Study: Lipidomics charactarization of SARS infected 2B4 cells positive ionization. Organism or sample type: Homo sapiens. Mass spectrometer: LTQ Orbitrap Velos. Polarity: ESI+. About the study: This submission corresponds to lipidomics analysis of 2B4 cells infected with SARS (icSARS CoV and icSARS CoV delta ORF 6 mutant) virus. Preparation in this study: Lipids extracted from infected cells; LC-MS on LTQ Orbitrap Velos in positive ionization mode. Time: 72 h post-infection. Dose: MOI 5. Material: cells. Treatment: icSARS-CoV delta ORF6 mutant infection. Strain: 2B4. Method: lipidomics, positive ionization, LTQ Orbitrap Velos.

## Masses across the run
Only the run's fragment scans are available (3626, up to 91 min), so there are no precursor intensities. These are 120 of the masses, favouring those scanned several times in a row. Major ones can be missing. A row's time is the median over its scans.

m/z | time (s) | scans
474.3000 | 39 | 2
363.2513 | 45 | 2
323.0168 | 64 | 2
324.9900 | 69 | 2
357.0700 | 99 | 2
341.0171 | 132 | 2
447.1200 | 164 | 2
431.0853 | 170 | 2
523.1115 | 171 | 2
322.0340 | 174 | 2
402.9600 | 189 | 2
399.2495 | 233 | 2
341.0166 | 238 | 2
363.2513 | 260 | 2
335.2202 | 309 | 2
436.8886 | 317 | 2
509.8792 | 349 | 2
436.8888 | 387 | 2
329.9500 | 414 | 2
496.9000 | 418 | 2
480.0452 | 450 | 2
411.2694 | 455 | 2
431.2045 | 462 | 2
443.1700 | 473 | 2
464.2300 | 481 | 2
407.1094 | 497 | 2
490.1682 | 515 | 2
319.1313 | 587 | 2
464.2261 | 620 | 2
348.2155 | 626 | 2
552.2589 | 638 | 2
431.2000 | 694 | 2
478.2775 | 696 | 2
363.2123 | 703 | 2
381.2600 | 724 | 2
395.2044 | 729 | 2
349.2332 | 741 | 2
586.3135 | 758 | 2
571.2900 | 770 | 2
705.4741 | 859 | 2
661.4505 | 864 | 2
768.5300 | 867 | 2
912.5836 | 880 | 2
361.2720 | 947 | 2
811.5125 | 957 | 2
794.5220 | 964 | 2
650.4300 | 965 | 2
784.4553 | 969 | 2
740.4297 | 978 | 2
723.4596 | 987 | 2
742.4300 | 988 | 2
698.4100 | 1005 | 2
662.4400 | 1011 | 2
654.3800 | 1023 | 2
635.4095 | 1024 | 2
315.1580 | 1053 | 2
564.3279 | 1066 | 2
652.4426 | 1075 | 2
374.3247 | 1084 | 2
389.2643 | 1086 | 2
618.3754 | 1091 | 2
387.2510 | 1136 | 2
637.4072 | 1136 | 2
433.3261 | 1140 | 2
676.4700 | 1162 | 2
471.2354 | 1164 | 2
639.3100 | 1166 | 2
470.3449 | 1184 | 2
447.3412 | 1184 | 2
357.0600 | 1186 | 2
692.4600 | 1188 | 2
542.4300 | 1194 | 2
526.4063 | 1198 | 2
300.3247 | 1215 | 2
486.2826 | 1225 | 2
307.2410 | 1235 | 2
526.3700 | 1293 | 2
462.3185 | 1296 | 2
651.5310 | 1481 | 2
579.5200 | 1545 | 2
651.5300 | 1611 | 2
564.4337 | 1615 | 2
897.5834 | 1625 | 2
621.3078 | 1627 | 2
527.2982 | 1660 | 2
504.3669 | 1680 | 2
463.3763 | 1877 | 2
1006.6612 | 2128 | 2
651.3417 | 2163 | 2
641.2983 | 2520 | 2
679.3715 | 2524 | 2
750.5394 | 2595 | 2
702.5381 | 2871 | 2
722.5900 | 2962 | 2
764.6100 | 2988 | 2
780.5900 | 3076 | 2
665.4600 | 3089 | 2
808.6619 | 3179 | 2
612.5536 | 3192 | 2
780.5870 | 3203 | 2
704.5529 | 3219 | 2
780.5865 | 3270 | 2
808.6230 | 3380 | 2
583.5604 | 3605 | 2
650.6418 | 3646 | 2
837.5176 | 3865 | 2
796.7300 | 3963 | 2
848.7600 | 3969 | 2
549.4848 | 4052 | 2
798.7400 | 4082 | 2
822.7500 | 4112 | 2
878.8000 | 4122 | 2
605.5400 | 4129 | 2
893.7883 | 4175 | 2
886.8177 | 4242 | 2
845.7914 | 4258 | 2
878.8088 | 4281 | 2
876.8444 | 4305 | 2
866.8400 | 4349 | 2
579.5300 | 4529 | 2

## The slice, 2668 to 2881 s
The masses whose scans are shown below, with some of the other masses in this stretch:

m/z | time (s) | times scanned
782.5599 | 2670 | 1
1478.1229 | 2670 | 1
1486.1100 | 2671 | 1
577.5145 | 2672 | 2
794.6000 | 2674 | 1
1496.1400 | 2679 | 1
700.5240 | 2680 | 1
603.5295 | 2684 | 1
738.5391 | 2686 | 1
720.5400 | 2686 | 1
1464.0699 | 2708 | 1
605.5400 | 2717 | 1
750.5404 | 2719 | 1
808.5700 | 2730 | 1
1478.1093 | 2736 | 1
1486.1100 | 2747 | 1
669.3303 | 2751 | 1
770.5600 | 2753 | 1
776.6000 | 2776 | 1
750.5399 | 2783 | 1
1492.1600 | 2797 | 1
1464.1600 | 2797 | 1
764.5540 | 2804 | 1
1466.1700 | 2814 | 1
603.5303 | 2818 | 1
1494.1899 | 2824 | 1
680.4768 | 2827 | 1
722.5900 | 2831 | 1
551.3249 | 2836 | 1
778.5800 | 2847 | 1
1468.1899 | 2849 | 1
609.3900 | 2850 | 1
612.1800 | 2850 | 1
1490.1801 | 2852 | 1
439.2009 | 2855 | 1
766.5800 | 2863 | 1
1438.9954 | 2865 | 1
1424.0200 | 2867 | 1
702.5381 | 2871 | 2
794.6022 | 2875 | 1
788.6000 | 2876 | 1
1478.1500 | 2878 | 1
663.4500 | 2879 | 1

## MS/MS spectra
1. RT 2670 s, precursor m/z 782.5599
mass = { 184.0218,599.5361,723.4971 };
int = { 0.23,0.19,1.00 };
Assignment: Best ion formula, uncertain: C42H82NNaO8P+. A better scan would help confirm this.

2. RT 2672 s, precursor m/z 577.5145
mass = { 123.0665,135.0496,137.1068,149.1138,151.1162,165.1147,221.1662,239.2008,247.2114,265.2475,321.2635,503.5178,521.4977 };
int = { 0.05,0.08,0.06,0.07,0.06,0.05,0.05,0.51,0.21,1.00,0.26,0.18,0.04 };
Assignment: Ion formula C37H69O4+; adduct and structure open. A better scan would help confirm this.

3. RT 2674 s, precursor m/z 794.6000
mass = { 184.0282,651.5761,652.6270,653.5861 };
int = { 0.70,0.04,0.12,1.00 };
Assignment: Best ion formula, uncertain: C46H85NO7P+. Estimated probability 0.51. Class: Glycerophospholipids.
Peak formulas, by exact mass:
- m/z 184.0282 C8H9O3P+•
- m/z 653.5861 C44H77O3+

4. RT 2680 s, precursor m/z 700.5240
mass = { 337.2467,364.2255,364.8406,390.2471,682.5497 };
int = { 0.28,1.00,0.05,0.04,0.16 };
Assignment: Best ion formula, uncertain: C39H75NO7P+. A better scan would help confirm this. Estimated probability 0.78.
Peak formulas, by exact mass:
- m/z 364.2255 C24H30NO2+

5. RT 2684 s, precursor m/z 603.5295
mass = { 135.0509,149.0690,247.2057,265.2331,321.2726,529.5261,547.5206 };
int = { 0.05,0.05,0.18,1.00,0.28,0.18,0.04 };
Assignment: Best ion formula, uncertain: C39H71O4+. A better scan would help confirm this. Some main peaks are unassigned, so the spectrum may be mixed.

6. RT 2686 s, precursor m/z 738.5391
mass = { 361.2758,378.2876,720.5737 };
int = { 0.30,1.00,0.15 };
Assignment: Best ion formula, uncertain: C42H77NO7P+. Estimated probability 0.70.
Peak formulas, by exact mass:
- m/z 361.2758 C26H35N+•

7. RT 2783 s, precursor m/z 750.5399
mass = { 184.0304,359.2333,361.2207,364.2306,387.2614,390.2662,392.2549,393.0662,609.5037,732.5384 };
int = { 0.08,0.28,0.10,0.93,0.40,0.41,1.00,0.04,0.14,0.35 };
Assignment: Best ion formula, uncertain: C43H77NO7P+. A better scan would help confirm this.

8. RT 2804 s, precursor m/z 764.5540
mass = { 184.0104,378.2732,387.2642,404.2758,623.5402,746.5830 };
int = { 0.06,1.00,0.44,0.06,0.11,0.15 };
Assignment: Best ion formula, uncertain: C44H79NO7P+. A better scan would help confirm this.

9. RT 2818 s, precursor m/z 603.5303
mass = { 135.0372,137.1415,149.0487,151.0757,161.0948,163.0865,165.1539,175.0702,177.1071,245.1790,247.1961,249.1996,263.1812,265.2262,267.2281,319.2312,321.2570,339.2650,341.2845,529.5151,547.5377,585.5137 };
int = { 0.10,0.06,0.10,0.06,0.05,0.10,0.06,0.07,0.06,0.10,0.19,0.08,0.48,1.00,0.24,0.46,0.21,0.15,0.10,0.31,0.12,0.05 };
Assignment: Best ion formula, uncertain: C39H71O4+. A better scan would help confirm this.

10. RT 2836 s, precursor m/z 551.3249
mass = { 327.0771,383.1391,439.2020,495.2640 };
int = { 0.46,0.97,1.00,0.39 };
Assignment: [M+H]+ of C34H47O4P; a weak lead is bis(2,4-ditert-butylphenyl) phenyl phosphate, CC(C)(C)c1ccc(OP(=O)(Oc2ccccc2)Oc2ccc(C(C)(C)C)cc2C(C)(C)C)c(C(C)(C)C)c1 or something close to it. Estimated probability 0.52. Class: Organic phosphoric acids and derivatives.
Chance of each structure for C34H47O4P [M+H]+:
- 0.34 bis(2,4-ditert-butylphenyl) phenyl phosphate, CC(C)(C)c1ccc(OP(=O)(Oc2ccccc2)Oc2ccc(C(C)(C)C)cc2C(C)(C)C)c(C(C)(C)C)c1
- 0.66 none of these
Peak formulas, by exact mass:
- m/z 327.0771 C18H16O4P+
- m/z 383.1391 C22H24O4P+
- m/z 439.2020 C26H32O4P+
- m/z 495.2640 C30H40O4P+

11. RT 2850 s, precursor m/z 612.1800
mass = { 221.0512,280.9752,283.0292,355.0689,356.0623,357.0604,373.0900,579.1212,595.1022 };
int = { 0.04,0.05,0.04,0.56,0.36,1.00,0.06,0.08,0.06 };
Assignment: Reads as siloxane background ion. A better scan would help confirm this. Estimated probability 0.93.

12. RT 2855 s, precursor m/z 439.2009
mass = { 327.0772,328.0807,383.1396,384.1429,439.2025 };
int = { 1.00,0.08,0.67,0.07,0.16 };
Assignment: Likely formula C26H31O4P ([M+H]+, ion C26H32O4P+). Estimated probability 0.78.
Peak formulas, by exact mass:
- m/z 327.0772 C18H16O4P+
- m/z 383.1396 C22H24O4P+
- m/z 439.2025 C26H32O4P+ (precursor)

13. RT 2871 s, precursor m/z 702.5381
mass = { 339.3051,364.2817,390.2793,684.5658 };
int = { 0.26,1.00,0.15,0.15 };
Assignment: Best ion formula, uncertain: C39H77NO7P+. A better scan would help confirm this.

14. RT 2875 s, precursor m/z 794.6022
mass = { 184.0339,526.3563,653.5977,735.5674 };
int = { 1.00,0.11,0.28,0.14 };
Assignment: Best ion formula, uncertain: C46H85NO7P+. A better scan would help confirm this. Some main peaks are unassigned, so the spectrum may be mixed.

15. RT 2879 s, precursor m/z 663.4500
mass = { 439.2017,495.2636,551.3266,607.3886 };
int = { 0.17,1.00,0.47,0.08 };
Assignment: [M+H]+ of C42H63O4P; probably Tris(2,4-di-tert-butylphenyl)phosphate, CC(C)(C)c1ccc(OP(=O)(Oc2ccc(C(C)(C)C)cc2C(C)(C)C)Oc2ccc(C(C)(C)C)cc2C(C)(C)C)c(C(C)(C)C)c1 or a near isomer. Estimated probability 0.75.
Chance of each structure for C42H63O4P [M+H]+:
- 0.40 Tris(2,4-di-tert-butylphenyl)phosphate, CC(C)(C)c1ccc(OP(=O)(Oc2ccc(C(C)(C)C)cc2C(C)(C)C)Oc2ccc(C(C)(C)C)cc2C(C)(C)C)c(C(C)(C)C)c1
- 0.04 tris(3,5-ditert-butylphenyl) phosphate, CC(C)(C)c1cc(OP(=O)(Oc2cc(C(C)(C)C)cc(C(C)(C)C)c2)Oc2cc(C(C)(C)C)cc(C(C)(C)C)c2)cc(C(C)(C)C)c1
- 0.56 none of these
Peak formulas, by exact mass:
- m/z 439.2017 C26H32O4P+
- m/z 495.2636 C30H40O4P+
- m/z 551.3266 C34H48O4P+
- m/z 607.3886 C38H56O4P+

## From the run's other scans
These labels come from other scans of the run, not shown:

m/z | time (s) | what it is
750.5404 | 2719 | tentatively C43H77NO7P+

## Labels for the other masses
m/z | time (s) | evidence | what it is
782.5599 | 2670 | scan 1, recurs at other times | tentatively C42H82NNaO8P+ (perhaps background, or a peak's tail)
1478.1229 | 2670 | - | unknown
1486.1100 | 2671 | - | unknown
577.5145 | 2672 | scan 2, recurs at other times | probably C37H69O4+ (perhaps background, or a peak's tail)
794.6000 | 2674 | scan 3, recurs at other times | tentatively C46H85NO7P+ (perhaps background, or a peak's tail)
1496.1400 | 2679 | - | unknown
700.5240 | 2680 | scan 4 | tentatively C39H75NO7P+
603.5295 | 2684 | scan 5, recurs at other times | tentatively C39H71O4+ (the spectrum may be mixed) (perhaps background, or a peak's tail)
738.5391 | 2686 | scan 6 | tentatively C42H77NO7P+
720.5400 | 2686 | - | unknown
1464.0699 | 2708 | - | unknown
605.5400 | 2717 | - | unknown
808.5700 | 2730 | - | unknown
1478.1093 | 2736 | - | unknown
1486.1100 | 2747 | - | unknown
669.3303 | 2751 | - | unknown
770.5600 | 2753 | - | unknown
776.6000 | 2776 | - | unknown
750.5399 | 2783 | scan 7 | tentatively C43H77NO7P+
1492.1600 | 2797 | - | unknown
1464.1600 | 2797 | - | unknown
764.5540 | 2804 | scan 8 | tentatively C44H79NO7P+
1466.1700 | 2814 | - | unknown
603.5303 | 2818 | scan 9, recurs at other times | tentatively C39H71O4+ (perhaps background, or a peak's tail)
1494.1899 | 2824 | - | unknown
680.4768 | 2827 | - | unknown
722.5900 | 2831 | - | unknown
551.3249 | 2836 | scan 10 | tentatively bis(2,4-ditert-butylphenyl) phenyl phosphate or an isomer, C34H47O4P [M+H]+, usually a lab contaminant
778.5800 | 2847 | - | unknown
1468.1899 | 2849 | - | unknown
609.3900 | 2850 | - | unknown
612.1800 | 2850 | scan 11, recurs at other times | probably a siloxane background ion (perhaps background, or a peak's tail)
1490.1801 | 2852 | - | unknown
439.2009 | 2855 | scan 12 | probably C26H31O4P [M+H]+
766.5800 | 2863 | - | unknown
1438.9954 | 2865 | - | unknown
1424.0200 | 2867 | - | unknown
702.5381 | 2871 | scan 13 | tentatively C39H77NO7P+
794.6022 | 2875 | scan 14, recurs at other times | tentatively C46H85NO7P+ (the spectrum may be mixed) (perhaps background, or a peak's tail)
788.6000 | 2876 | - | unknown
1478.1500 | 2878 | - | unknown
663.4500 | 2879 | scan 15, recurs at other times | likely Tris(2,4-di-tert-butylphenyl)phosphate or an isomer, C42H63O4P [M+H]+, usually a lab contaminant (perhaps background, or a peak's tail)